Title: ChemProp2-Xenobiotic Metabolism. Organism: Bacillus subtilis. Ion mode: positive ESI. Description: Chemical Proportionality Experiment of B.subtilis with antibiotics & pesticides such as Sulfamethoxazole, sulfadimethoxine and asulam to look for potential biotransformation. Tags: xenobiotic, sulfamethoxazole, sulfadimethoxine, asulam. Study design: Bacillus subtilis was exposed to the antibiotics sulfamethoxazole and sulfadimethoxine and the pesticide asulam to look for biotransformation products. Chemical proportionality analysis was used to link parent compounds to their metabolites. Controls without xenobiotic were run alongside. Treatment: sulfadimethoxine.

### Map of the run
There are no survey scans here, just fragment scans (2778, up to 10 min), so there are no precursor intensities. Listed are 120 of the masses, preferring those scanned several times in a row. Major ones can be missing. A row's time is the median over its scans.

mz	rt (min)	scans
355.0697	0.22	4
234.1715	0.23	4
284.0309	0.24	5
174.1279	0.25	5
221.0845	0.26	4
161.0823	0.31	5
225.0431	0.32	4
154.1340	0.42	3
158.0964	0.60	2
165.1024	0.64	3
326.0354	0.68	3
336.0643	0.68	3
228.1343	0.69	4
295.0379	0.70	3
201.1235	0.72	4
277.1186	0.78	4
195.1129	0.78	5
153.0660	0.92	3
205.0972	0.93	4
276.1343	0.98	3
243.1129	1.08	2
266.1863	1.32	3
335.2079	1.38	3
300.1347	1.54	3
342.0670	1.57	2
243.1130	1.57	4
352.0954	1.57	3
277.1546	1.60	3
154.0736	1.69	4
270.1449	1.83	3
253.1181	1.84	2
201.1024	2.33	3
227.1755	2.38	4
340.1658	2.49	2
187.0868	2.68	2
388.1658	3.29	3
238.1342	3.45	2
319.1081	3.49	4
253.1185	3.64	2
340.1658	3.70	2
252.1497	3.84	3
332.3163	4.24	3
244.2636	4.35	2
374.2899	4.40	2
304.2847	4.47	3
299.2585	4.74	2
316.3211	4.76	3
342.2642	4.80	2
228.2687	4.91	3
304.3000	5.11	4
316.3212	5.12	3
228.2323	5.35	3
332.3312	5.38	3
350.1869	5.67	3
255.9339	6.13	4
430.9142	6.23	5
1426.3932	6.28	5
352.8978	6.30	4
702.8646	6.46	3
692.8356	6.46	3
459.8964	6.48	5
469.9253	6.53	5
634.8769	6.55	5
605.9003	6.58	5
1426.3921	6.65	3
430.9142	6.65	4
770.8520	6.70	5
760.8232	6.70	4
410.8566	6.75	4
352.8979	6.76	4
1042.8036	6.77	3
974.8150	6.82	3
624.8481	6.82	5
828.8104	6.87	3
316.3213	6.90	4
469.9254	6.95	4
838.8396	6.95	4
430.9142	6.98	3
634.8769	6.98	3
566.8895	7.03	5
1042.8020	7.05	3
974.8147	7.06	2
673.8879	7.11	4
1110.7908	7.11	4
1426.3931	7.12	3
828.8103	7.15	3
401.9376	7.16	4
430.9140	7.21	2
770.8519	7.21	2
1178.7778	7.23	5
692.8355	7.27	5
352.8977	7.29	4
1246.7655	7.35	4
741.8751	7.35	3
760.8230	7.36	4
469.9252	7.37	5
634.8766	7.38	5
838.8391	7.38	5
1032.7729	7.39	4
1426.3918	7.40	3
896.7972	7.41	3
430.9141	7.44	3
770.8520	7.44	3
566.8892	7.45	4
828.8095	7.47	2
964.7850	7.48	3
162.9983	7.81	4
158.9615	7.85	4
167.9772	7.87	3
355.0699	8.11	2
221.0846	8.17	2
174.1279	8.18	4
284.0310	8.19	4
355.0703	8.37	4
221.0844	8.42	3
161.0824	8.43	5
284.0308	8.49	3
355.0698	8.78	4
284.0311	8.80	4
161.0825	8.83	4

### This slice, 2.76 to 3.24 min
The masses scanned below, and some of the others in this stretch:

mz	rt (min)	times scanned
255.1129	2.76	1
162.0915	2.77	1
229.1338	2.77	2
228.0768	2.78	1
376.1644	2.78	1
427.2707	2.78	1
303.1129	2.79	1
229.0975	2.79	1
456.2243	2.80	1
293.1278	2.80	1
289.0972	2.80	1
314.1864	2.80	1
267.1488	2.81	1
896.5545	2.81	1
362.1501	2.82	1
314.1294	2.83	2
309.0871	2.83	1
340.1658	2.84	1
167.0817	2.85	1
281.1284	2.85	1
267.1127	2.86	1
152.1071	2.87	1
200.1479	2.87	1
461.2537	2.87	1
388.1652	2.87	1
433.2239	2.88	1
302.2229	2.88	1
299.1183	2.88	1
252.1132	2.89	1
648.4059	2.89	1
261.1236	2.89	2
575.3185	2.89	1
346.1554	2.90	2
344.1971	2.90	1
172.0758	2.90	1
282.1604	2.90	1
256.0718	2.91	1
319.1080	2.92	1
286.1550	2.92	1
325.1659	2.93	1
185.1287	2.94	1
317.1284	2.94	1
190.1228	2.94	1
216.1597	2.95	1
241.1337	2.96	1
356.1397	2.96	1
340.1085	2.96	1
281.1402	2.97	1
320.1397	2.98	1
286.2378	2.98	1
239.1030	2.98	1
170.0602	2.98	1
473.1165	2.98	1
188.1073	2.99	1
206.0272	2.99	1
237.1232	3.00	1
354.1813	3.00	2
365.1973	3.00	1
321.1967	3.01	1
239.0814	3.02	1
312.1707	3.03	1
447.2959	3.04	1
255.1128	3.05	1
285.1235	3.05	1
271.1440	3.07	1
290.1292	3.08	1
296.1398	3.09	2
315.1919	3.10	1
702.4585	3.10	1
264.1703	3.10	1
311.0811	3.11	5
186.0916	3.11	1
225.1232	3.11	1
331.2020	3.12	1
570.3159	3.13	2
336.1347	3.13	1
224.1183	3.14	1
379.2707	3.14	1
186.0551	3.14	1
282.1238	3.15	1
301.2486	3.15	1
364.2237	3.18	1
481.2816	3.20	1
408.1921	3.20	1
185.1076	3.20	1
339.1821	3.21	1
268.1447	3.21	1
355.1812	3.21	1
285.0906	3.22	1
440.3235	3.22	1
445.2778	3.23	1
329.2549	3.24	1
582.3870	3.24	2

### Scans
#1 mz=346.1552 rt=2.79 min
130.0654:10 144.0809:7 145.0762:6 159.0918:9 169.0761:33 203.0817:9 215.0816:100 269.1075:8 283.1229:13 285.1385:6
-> [M+H]+ of C21H19N3O2; best candidate, uncertain: O=C(O)C1Cc2c([nH]c3ccccc23)C(Cc2c[nH]c3ccccc23)N1. (p = 0.64).
Assigned peaks:
- 130.0654: C9H8N+
- 144.0809: C10H10N+
- 145.0762: C9H9N2+
- 159.0918: C10H11N2+
- 169.0761: C11H9N2+
- 203.0817: C11H11N2O2+
- 215.0816: C12H11N2O2+
- 269.1075: C19H13N2+ (C2H7NO2 lost)
- 283.1229: C20H15N2+ (CH5NO2 lost)
- 285.1385: C20H17N2+ (CH3NO2 lost)
Possible structures for C21H19N3O2 [M+H]+ (probability):
- O=C(O)C1Cc2c([nH]c3ccccc23)C(Cc2c[nH]c3ccccc23)N1: 0.64
- O=C(O)C1Cc2c([nH]c3ccccc23)C(Cc2cc3ccccc3[nH]2)N1: 0.04
- not listed: 0.32

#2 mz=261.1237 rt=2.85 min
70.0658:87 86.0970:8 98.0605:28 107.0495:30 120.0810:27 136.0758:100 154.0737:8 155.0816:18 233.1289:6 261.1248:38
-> Level 2: cyclo(tyrosyl-prolyl) | C14H16N2O3 | [M+H]+ | O=C1C(Cc2ccc(O)cc2)N=C(O)C2CCCN12.
Assigned peaks:
- 70.0658: C4H8N+ pyrrolinium (proline/pyrrolidine immonium)
- 98.0605: C5H8NO+
- 107.0495: C7H7O+ hydroxybenzyl
- 136.0758: C8H10NO+ tyrosine immonium
- 155.0816: C7H11N2O2+
- 233.1289: C13H17N2O2+ (CO lost)
- 261.1248: C14H17N2O3+ (precursor)

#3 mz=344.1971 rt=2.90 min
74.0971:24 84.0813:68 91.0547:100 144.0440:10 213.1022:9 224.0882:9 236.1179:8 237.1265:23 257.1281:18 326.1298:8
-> The ion is C19H26N3O3+. (p = 0.99).
Assigned peaks:
- 74.0971: C4H12N+
- 84.0813: C5H10N+
- 91.0547: C7H7+
- 144.0440: C9H6NO+
- 213.1022: C13H13N2O+
- 237.1265: C15H15N3+•
- 257.1281: C15H17N2O2+ (C4H9NO lost)

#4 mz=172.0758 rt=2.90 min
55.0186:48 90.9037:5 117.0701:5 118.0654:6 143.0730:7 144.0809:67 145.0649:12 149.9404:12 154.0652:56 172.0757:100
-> The ion is C11H10NO+. (p = 1.00).
Assigned peaks:
- 55.0186: C3H3O+
- 117.0701: C9H9+ (C2HNO lost)
- 118.0654: C8H8N+ (C3H2O lost)
- 143.0730: C10H9N+•
- 144.0809: C10H10N+ (CO lost)
- 145.0649: C10H9O+ (HCN lost)
- 154.0652: C11H8N+ (H2O lost)
- 172.0757: C11H10NO+ (precursor)

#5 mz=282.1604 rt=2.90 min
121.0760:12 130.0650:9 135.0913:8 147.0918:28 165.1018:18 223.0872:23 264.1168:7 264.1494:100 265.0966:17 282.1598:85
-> Likely formula C17H19N3O ([M+H]+, ion C17H20N3O+). (p = 0.87).
Assigned peaks:
- 121.0760: C7H9N2+
- 130.0650: C9H8N+
- 135.0913: C8H11N2+
- 147.0918: C9H11N2+
- 165.1018: C9H13N2O+
- 223.0872: C14H11N2O+ (C3H9N lost)
- 264.1494: C17H18N3+ (H2O lost)
- 282.1598: C17H20N3O+ (precursor)

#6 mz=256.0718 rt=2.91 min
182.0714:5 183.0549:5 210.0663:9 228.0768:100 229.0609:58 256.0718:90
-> Likely formula C13H9N3O3 ([M+H]+, ion C13H10N3O3+). (p = 0.97).
Assigned peaks:
- 182.0714: C11H8N3+ (C2H2O3 lost)
- 183.0549: C11H7N2O+ (C2H3NO2 lost)
- 210.0663: C12H8N3O+ (CH2O2 lost)
- 228.0768: C12H10N3O2+ (CO lost)
- 229.0609: C12H9N2O3+ (HCN lost)
- 256.0718: C13H10N3O3+ (precursor)
Possible structures for C13H9N3O3 [M+H]+ (probability):
- 1-carbamoyl-9H-pyrido[3,4-b]indole-3-carboxylic acid, NC(=O)c1nc(C(=O)O)cc2c1[nH]c1ccccc12: 0.48
- not listed: 0.52

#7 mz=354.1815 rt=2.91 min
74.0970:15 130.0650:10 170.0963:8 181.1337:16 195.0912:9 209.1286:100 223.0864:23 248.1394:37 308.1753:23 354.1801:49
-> Best ion formula, uncertain: C20H24N3O3+. (p = 0.76).
Assigned peaks:
- 74.0970: C4H12N+
- 130.0650: C9H8N+
- 170.0963: C12H12N+
- 181.1337: C10H17N2O+
- 195.0912: C13H11N2+
- 209.1286: C11H17N2O2+
- 223.0864: C14H11N2O+
- 248.1394: C13H18N3O2+
- 354.1801: C20H24N3O3+ (precursor)

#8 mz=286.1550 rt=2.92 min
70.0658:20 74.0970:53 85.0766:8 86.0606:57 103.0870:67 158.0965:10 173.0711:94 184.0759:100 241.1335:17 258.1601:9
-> Precursor loses CH3NO to 241.1335. Tentative formulas, best first: C16H20N3O2+, score 0.69. Top candidate: [M+H]+ of C16H19N3O2. If C16H20N3O2+: fragment formulas: 258.1601 C15H20N3O+, 241.1335 C15H17N2O+, 184.0759 C12H10NO+, 173.0711 C10H9N2O+, 158.0965 C11H12N+, 103.0870 C4H11N2O+, 86.0606 C4H8NO+, 85.0766 C4H9N2+, 74.0970 C4H12N+, 70.0658 C4H8N+. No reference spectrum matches.

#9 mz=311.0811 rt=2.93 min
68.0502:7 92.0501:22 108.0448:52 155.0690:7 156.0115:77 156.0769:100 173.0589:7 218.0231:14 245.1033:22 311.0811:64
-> Neutral formula C12H14N4O4S ([M+H]+); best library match Sulfadimethoxine, SMILES c1(N)ccc(S(=O)(=O)Nc2cc(OC)nc(OC)n2)cc1. The isomer Sulfadoxine (COc1ncnc(NS(=O)(=O)c2ccc(N)cc2)c1OC) fits about as well.
Assigned peaks:
- 68.0502: C4H6N+
- 92.0501: C6H6N+
- 108.0448: C6H6NO+
- 156.0115: C6H6NO2S+
- 156.0769: C6H10N3O2+
- 218.0231: C6H8N3O4S+ (C6H7N lost)
- 245.1033: C12H13N4O2+ (H2O2S lost)
- 311.0811: C12H15N4O4S+ (precursor)

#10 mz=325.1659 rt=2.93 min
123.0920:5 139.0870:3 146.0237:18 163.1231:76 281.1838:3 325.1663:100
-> The ion is C18H21N4O2+. (p = 1.00).
Assigned peaks:
- 123.0920: C7H11N2+
- 139.0870: C7H11N2O+
- 163.1231: C10H15N2+
- 325.1663: C18H21N4O2+ (precursor)

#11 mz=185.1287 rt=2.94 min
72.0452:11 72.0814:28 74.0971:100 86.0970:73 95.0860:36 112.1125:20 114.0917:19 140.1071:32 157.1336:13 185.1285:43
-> The ion is C9H17N2O2+. (p = 1.00). Class: Carboxylic acids and derivatives.
Assigned peaks:
- 72.0452: C3H6NO+
- 72.0814: C4H10N+
- 74.0971: C4H12N+
- 86.0970: C5H12N+ (C4H5NO2 lost)
- 95.0860: C7H11+ (C2H6N2O2 lost)
- 112.1125: C7H14N+ (C2H3NO2 lost)
- 114.0917: C6H12NO+ (C3H5NO lost)
- 140.1071: C8H14NO+ (CH3NO lost)
- 157.1336: C8H17N2O+ (CO lost)
- 185.1285: C9H17N2O2+ (precursor)
Possible structures for C9H16N2O2 [M+H]+ (probability):
- 3-methyl-6-(2-methylpropyl)piperazine-2,5-dione, CC(C)CC1NC(=O)C(C)NC1=O: 0.16
- 3-[(2S)-Butan-2-yl]-6-methylpiperazine-2,5-dione, CCC(C)C1NC(=O)C(C)NC1=O: 0.08
- not listed: 0.76

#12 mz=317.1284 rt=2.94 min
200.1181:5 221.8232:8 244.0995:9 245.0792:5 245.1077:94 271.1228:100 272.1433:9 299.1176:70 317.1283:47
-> The ion is C20H17N2O2+. (p = 0.99).
Assigned peaks:
- 245.1077: C17H13N2+ (C3H4O2 lost)
- 271.1228: C19H15N2+ (CH2O2 lost)
- 299.1176: C20H15N2O+ (H2O lost)
- 317.1283: C20H17N2O2+ (precursor)

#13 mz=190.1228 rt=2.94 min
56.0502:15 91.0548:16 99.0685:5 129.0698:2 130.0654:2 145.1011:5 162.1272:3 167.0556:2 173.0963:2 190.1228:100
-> The ion is C12H16NO+. (p = 0.99).
Assigned peaks:
- 56.0502: C3H6N+
- 91.0548: C7H7+ (C5H9NO lost)
- 129.0698: C10H9+ (C2H7NO lost)
- 130.0654: C9H8N+ (C3H8O lost)
- 145.1011: C11H13+ (CH3NO lost)
- 162.1272: C11H16N+ (CO lost)
- 173.0963: C12H13O+ (NH3 lost)
- 190.1228: C12H16NO+ (precursor)

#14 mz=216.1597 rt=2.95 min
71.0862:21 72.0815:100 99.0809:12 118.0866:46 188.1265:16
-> Likely formula C11H21NO3 ([M+H]+, ion C11H22NO3+). (p = 0.99). Class: Carboxylic acids and derivatives.
Assigned peaks:
- 71.0862: C5H11+
- 72.0815: C4H10N+
- 99.0809: C6H11O+
- 118.0866: C5H12NO2+ (C6H10O lost)

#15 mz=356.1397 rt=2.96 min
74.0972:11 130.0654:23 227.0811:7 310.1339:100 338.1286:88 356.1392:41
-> Likely formula C22H17N3O2 ([M+H]+, ion C22H18N3O2+). (p = 0.91).
Assigned peaks:
- 130.0654: C9H8N+
- 227.0811: C13H11N2O2+
- 310.1339: C21H16N3+ (CH2O2 lost)
- 338.1286: C22H16N3O+ (H2O lost)
- 356.1392: C22H18N3O2+ (precursor)

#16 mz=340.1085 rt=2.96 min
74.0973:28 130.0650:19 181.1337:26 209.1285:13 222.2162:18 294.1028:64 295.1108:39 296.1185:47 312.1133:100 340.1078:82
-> [M+H]+ of C21H13N3O2; best candidate, uncertain: 1-quinolin-2-yl-9H-pyrido[3,4-b]indole-3-carboxylic acid, O=C(O)c1cc2c([nH]c3ccccc32)c(-c2ccc3ccccc3n2)n1. (p = 0.53).
Assigned peaks:
- 130.0650: C9H8N+
- 294.1028: C20H12N3+ (CH2O2 lost)
- 295.1108: C20H13N3+•
- 296.1185: C20H14N3+ (CO2 lost)
- 312.1133: C20H14N3O+ (CO lost)
- 340.1078: C21H14N3O2+ (precursor)
Possible structures for C21H13N3O2 [M+H]+ (probability):
- 1-quinolin-2-yl-9H-pyrido[3,4-b]indole-3-carboxylic acid, O=C(O)c1cc2c([nH]c3ccccc32)c(-c2ccc3ccccc3n2)n1: 0.53
- not listed: 0.47

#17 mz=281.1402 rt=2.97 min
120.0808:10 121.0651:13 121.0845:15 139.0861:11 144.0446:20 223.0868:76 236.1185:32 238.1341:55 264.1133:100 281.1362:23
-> Likely formula C16H16N4O ([M+H]+, ion C16H17N4O+). (p = 0.86).
Assigned peaks:
- 120.0808: C8H10N+
- 121.0651: C8H9O+
- 139.0861: C7H11N2O+
- 144.0446: C9H6NO+
- 223.0868: C14H11N2O+ (C2H6N2 lost)
- 236.1185: C15H14N3+ (CH3NO lost)
- 238.1341: C15H16N3+ (HNCO lost)
- 264.1133: C16H14N3O+ (NH3 lost)

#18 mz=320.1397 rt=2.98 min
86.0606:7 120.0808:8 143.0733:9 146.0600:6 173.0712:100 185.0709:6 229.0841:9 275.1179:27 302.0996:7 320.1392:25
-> The ion is C19H18N3O2+. (p = 0.94).
Assigned peaks:
- 86.0606: C4H8NO+
- 120.0808: C8H10N+
- 146.0600: C9H8NO+
- 173.0712: C10H9N2O+
- 185.0709: C11H9N2O+
- 275.1179: C18H15N2O+ (CH3NO lost)
- 320.1392: C19H18N3O2+ (precursor)

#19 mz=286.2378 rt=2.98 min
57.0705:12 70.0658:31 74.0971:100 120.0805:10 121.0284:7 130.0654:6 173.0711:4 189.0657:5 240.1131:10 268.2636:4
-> Likely formula C16H31NO3 ([M+H]+, ion C16H32NO3+). (p = 0.74).
Assigned peaks:
- 57.0705: C4H9+
- 70.0658: C4H8N+
- 74.0971: C4H12N+
- 120.0805: C8H10N+

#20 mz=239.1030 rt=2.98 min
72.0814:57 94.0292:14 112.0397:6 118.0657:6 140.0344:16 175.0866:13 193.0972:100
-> Likely formula C11H14N2O4 ([M+H]+, ion C11H15N2O4+). (p = 1.00).
Assigned peaks:
- 72.0814: C4H10N+
- 94.0292: C5H4NO+
- 112.0397: C5H6NO2+
- 118.0657: C8H8N+
- 140.0344: C6H6NO3+ (C5H9NO lost)
- 175.0866: C10H11N2O+ (CH2O2 + H2O lost)
- 193.0972: C10H13N2O2+ (CH2O2 lost)
Possible structures for C11H14N2O4 [M+H]+ (probability):
- CC(C)C(NC(=O)c1cccc(=O)[nH]1)C(=O)O: 0.08
- CC(C)C(NC(=O)c1ccc[nH]c1=O)C(=O)O: 0.05
- not listed: 0.87

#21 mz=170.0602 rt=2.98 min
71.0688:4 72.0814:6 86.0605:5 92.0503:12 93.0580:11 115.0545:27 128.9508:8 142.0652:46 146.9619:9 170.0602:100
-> The ion is C11H8NO+. (p = 1.00).
Assigned peaks:
- 115.0545: C9H7+ (C2HNO lost)
- 142.0652: C10H8N+ (CO lost)
- 170.0602: C11H8NO+ (precursor)
Possible structures for C11H9NO2 [M+H-H2O]+ (probability):
- Indoleacrylic acid, O=C(O)C=Cc1c[nH]c2ccccc12: 0.26
- 3-amino-2-naphthoic acid, Nc1cc2ccccc2cc1C(=O)O: 0.05
- not listed: 0.69

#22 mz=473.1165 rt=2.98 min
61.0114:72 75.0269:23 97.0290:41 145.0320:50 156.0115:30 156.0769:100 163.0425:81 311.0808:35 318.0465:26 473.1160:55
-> Likely formula C18H24N4O7S2 ([M+H]+, ion C18H25N4O7S2+). (p = 0.74).
Assigned peaks:
- 61.0114: C2H5S+
- 75.0269: C3H7S+
- 97.0290: C5H5O2+
- 145.0320: C6H9O2S+
- 156.0115: C6H6NO2S+
- 156.0769: C6H10N3O2+
- 163.0425: C6H11O3S+
- 311.0808: C12H15N4O4S+
- 318.0465: C12H16NO5S2+
- 473.1160: C18H25N4O7S2+ (precursor)

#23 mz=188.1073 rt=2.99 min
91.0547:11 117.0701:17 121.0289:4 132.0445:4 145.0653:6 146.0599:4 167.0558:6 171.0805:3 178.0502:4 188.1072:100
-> The ion is C12H14NO+. (p = 0.99).
Assigned peaks:
- 91.0547: C7H7+ (C5H7NO lost)
- 117.0701: C9H9+ (C3H5NO lost)
- 132.0445: C8H6NO+ (C4H8 lost)
- 145.0653: C10H9O+ (C2H5N lost)
- 146.0599: C9H8NO+ (C3H6 lost)
- 171.0805: C12H11O+ (NH3 lost)
- 188.1072: C12H14NO+ (precursor)

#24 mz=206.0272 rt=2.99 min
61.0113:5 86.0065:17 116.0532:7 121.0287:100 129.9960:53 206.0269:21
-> Likely formula C10H7NO2S ([M+H]+, ion C10H8NO2S+). (p = 0.98).
Assigned peaks:
- 86.0065: C3H4NS+
- 121.0287: C7H5O2+ (C3H3NS lost)
- 129.9960: C4H4NO2S+ (C6H4 lost)
- 206.0269: C10H8NO2S+ (precursor)
Possible structures for C10H7NO2S [M+H]+ (probability):
- (4-hydroxyphenyl)-(1,3-thiazol-2-yl)methanone, O=C(c1ccc(O)cc1)c1nccs1: 0.44
- (2-hydroxyphenyl)-(1,3-thiazol-2-yl)methanone, O=C(c1nccs1)c1ccccc1O: 0.32
- not listed: 0.24

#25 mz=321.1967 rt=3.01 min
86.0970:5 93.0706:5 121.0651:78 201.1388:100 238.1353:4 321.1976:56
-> The ion is C21H25N2O+. (p = 0.99).
Assigned peaks:
- 86.0970: C5H12N+
- 93.0706: C7H9+
- 121.0651: C8H9O+
- 201.1388: C13H17N2+
- 321.1976: C21H25N2O+ (precursor)

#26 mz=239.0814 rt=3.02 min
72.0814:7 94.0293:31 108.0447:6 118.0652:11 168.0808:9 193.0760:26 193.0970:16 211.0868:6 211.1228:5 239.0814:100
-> Best ion formula, uncertain: C14H11N2O2+. (p = 0.86).
Assigned peaks:
- 94.0293: C5H4NO+
- 108.0447: C6H6NO+
- 118.0652: C8H8N+
- 168.0808: C12H10N+ (C2HNO2 lost)
- 193.0760: C13H9N2+ (CH2O2 lost)
- 211.0868: C13H11N2O+ (CO lost)
- 239.0814: C14H11N2O2+ (precursor)

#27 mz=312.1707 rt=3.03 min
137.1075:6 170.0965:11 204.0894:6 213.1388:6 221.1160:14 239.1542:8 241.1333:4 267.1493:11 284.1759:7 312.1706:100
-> The ion is C18H22N3O2+. (p = 0.98).
Assigned peaks:
- 137.1075: C8H13N2+
- 170.0965: C12H12N+
- 204.0894: C11H12N2O2+•
- 213.1388: C14H17N2+ (C4H5NO2 lost)
- 221.1160: C11H15N3O2+•
- 239.1542: C16H19N2+ (C2H3NO2 lost)
- 241.1333: C15H17N2O+ (C3H5NO lost)
- 267.1493: C17H19N2O+ (CH3NO lost)
- 284.1759: C17H22N3O+ (CO lost)
- 312.1706: C18H22N3O2+ (precursor)

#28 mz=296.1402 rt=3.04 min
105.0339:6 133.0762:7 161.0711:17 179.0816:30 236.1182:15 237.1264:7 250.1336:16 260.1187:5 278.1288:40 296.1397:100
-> Likely formula C17H17N3O2 ([M+H]+, ion C17H18N3O2+). (p = 0.97).
Assigned peaks:
- 105.0339: C7H5O+
- 133.0762: C8H9N2+
- 161.0711: C9H9N2O+
- 179.0816: C9H11N2O2+
- 236.1182: C15H14N3+ (C2H4O2 lost)
- 237.1264: C15H15N3+•
- 250.1336: C16H16N3+ (CH2O2 lost)
- 260.1187: C17H14N3+ (2 H2O lost)
- 278.1288: C17H16N3O+ (H2O lost)
- 296.1397: C17H18N3O2+ (precursor)

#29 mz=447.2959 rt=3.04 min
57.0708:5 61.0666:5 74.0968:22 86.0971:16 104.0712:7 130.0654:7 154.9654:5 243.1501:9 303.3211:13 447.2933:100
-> By mass alone: 130.0654 C9H8N+, 104.0712 C4H10NO2+, 86.0971 C5H12N+, 74.0968 C4H12N+. Possible markers: 130.0654 (indole methylene), 86.0971 (leucine or isoleucine immonium). Formula: undetermined. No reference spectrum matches.

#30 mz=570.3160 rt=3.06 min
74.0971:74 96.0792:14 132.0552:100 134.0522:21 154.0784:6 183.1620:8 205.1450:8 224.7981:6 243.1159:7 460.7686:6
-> By mass alone: 74.0971 C4H12N+. Tentative formulas, best first: C27H50NNaO8P+, score 0.23. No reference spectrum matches.

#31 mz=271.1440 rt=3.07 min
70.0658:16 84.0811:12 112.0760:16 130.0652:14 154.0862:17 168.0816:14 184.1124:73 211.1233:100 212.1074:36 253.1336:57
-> The ion is C16H19N2O2+. (p = 0.99).
Assigned peaks:
- 70.0658: C4H8N+
- 84.0811: C5H10N+
- 112.0760: C6H10NO+
- 130.0652: C9H8N+
- 154.0862: C8H12NO2+
- 168.0816: C12H10N+
- 184.1124: C13H14N+ (C3H5NO2 lost)
- 211.1233: C14H15N2+ (C2H4O2 lost)
- 212.1074: C14H14NO+ (C2H5NO lost)
- 253.1336: C16H17N2O+ (H2O lost)

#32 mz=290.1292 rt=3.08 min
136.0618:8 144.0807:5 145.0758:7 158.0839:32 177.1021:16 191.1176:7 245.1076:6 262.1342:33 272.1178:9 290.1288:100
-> Best ion formula, uncertain: C18H16N3O+. (p = 0.75).
Assigned peaks:
- 144.0807: C10H10N+
- 145.0758: C9H9N2+
- 158.0839: C10H10N2+•
- 245.1076: C17H13N2+ (CH3NO lost)
- 262.1342: C17H16N3+ (CO lost)
- 290.1288: C18H16N3O+ (precursor)

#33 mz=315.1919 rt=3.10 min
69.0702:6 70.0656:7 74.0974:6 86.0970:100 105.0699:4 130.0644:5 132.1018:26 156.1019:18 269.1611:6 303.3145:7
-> Likely formula C15H26N2O5 ([M+H]+, ion C15H27N2O5+). (p = 0.97). Class: Carboxylic acids and derivatives.
Assigned peaks:
- 69.0702: C5H9+
- 70.0656: C4H8N+
- 74.0974: C4H12N+
- 86.0970: C5H12N+
- 105.0699: C8H9+
- 132.1018: C6H14NO2+
- 156.1019: C8H14NO2+

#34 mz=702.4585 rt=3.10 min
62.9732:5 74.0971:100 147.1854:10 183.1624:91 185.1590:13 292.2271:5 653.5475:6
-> By mass alone: 74.0971 C4H12N+. Tentative formulas, best first: C40H64NO9+, score 0.46. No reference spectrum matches.

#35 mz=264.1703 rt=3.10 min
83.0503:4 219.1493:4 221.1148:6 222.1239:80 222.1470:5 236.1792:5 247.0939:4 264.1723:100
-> Precursor loses C3H6 to 222.1239. Tentative formulas, best first: C14H22N3O2+, score 0.10. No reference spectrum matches.

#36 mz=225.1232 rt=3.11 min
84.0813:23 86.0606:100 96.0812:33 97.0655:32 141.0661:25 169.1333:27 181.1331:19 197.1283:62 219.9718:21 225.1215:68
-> Precursor loses CO to 197.1283, CO2 to 181.1331, C5H7NO3 to 96.0812. By mass alone: 141.0661 C6H9N2O2+, 97.0655 C6H9O+, 96.0812 C6H10N+, 86.0606 C4H8NO+, 84.0813 C5H10N+. Possible markers: 84.0813 (lysine or pipecolate immonium). Formula: undetermined. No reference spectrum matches.

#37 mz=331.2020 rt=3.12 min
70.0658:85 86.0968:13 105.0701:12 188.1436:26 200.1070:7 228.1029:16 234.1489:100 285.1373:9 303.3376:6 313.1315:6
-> By mass alone: 105.0701 C8H9+, 86.0968 C5H12N+. Formula: undetermined. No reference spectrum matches.

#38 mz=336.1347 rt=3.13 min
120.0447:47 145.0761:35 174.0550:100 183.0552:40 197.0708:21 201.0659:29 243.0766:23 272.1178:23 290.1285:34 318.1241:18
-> Likely formula C19H17N3O3 ([M+H]+, ion C19H18N3O3+). (p = 0.79).
Assigned peaks:
- 120.0447: C7H6NO+
- 145.0761: C9H9N2+
- 174.0550: C10H8NO2+
- 183.0552: C11H7N2O+
- 197.0708: C12H9N2O+
- 201.0659: C11H9N2O2+
- 243.0766: C13H11N2O3+ (C6H7N lost)
- 290.1285: C18H16N3O+ (CH2O2 lost)
- 318.1241: C19H16N3O2+ (H2O lost)

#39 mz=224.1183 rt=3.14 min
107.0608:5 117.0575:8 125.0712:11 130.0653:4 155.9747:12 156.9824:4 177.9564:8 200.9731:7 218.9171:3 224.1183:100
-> The ion is C14H14N3+.

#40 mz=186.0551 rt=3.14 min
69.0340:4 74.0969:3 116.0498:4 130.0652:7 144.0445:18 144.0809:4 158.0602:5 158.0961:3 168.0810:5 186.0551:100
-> The ion is C11H8NO2+. (p = 0.99).
Assigned peaks:
- 116.0498: C8H6N+ (C3H2O2 lost)
- 130.0652: C9H8N+ (C2O2 lost)
- 144.0445: C9H6NO+ (C2H2O lost)
- 158.0602: C10H8NO+ (CO lost)
- 186.0551: C11H8NO2+ (precursor)

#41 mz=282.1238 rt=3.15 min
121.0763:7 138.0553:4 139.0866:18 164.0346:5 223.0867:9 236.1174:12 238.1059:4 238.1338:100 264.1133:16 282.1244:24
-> The ion is C16H16N3O2+. (p = 1.00). Class: Indoles and derivatives.
Assigned peaks:
- 121.0763: C7H9N2+
- 138.0553: C7H8NO2+
- 139.0866: C7H11N2O+
- 223.0867: C14H11N2O+ (C2H5NO lost)
- 238.1338: C15H16N3+ (CO2 lost)
- 264.1133: C16H14N3O+ (H2O lost)
- 282.1244: C16H16N3O2+ (precursor)

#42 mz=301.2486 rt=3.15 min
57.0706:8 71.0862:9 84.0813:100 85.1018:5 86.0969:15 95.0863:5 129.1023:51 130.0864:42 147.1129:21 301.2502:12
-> [M+H]+, C16H32N2O3, C(CCCC)CCCCC(=O)NC(CCCCN)C(=O)O, Lys-C10:0 [level 2] Ambiguous: C10:0 N-Acyl Lysine (CCCCCCCCCC(=O)NCCCCC(N)C(=O)O) fits too.
Assigned peaks:
- 57.0706: C4H9+
- 71.0862: C5H11+
- 84.0813: C5H10N+
- 85.1018: C6H13+
- 95.0863: C7H11+
- 129.1023: C6H13N2O+
- 130.0864: C6H12NO2+
- 147.1129: C6H15N2O2+
- 301.2502: C16H33N2O3+ (precursor)

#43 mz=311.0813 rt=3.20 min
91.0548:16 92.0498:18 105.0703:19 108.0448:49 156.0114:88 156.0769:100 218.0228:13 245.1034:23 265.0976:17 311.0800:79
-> Tentative: Sulfadimethoxine (C12H14N4O4S, [M+H]+), COc1cc(NS(=O)(=O)c2ccc(N)cc2)nc(OC)n1, or a close isomer. Alternative with the same formula: Sulfadoxine (COc1ncnc(NS(=O)(=O)c2ccc(N)cc2)c1OC).
Assigned peaks:
- 92.0498: C6H6N+
- 108.0448: C6H6NO+
- 156.0114: C6H6NO2S+
- 156.0769: C6H10N3O2+
- 218.0228: C6H8N3O4S+ (C6H7N lost)
- 245.1034: C12H13N4O2+ (H2O2S lost)
- 311.0800: C12H15N4O4S+ (precursor)

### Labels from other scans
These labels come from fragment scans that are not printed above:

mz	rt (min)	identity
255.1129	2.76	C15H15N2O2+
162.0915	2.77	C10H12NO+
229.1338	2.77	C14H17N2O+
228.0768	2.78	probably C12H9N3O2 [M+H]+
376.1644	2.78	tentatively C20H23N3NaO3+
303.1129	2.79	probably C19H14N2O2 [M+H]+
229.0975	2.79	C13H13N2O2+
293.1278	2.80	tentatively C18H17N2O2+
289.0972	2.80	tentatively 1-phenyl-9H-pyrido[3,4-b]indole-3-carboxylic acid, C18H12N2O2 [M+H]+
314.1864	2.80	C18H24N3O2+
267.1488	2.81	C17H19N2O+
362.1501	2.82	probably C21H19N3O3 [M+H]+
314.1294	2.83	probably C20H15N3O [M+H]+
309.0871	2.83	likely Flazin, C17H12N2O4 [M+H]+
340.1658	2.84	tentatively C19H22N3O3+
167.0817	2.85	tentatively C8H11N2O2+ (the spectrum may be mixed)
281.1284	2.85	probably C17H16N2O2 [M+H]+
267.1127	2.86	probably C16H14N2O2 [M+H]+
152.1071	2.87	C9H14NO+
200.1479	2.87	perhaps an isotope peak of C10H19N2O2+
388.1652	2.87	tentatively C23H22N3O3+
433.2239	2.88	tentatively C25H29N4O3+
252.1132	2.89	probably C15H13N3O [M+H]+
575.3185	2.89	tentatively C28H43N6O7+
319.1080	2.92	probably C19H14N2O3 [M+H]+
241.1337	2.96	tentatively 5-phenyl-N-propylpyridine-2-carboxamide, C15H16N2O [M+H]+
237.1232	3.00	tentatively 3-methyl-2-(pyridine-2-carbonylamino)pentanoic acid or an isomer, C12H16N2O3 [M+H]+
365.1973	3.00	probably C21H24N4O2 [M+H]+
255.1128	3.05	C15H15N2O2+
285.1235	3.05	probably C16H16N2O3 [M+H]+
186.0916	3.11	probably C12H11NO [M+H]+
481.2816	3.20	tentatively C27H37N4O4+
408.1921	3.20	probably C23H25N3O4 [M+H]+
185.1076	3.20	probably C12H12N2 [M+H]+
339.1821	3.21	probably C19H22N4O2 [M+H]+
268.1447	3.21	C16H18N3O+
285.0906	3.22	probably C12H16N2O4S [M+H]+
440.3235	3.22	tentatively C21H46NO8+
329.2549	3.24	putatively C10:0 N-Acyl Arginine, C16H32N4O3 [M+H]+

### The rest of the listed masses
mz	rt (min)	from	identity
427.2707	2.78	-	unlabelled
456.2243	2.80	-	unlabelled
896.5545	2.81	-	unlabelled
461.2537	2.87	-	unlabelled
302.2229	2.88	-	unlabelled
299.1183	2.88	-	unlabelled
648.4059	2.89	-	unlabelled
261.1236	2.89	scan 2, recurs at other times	putatively cyclo(tyrosyl-prolyl), C14H16N2O3 [M+H]+ (perhaps background, or a peak's tail)
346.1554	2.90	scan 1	tentatively O=C(O)C1Cc2c([nH]c3ccccc23)C(Cc2c[nH]c3ccccc23)N1, C21H19N3O2 [M+H]+
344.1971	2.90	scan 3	C19H26N3O3+
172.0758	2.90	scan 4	C11H10NO+
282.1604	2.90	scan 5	probably C17H19N3O [M+H]+
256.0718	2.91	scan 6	probably C13H9N3O3 [M+H]+
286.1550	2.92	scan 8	unlabelled
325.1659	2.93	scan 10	C18H21N4O2+
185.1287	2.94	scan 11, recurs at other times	C9H17N2O2+ (perhaps background, or a peak's tail)
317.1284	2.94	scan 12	C20H17N2O2+
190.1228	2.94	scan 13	C12H16NO+
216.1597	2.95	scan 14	probably C11H21NO3 [M+H]+
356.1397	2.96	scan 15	probably C22H17N3O2 [M+H]+
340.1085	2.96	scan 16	tentatively 1-quinolin-2-yl-9H-pyrido[3,4-b]indole-3-carboxylic acid, C21H13N3O2 [M+H]+
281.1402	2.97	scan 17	probably C16H16N4O [M+H]+
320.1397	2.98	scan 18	C19H18N3O2+
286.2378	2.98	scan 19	probably C16H31NO3 [M+H]+
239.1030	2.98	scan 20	probably C11H14N2O4 [M+H]+
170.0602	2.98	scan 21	C11H8NO+
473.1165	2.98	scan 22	probably C18H24N4O7S2 [M+H]+
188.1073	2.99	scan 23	C12H14NO+
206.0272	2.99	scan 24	probably C10H7NO2S [M+H]+
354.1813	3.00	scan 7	tentatively C20H24N3O3+
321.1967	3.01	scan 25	C21H25N2O+
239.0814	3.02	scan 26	tentatively C14H11N2O2+
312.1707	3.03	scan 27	C18H22N3O2+
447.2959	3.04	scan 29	unlabelled
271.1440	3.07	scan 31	C16H19N2O2+
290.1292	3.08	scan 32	tentatively C18H16N3O+
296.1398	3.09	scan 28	probably C17H17N3O2 [M+H]+
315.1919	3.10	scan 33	probably C15H26N2O5 [M+H]+
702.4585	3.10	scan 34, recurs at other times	unlabelled (perhaps background, or a peak's tail)
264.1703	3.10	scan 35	unlabelled
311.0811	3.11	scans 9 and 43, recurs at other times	putatively Sulfadimethoxine or an isomer, C12H14N4O4S [M+H]+, often an added standard (perhaps background, or a peak's tail)
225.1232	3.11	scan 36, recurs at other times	unlabelled (perhaps background, or a peak's tail)
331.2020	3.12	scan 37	unlabelled
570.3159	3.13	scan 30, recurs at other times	unlabelled (perhaps background, or a peak's tail)
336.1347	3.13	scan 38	probably C19H17N3O3 [M+H]+
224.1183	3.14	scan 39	probably C14H14N3+
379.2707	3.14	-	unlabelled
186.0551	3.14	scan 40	C11H8NO2+
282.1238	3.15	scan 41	C16H16N3O2+
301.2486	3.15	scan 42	putatively Lys-C10:0 or an isomer, C16H32N2O3 [M+H]+
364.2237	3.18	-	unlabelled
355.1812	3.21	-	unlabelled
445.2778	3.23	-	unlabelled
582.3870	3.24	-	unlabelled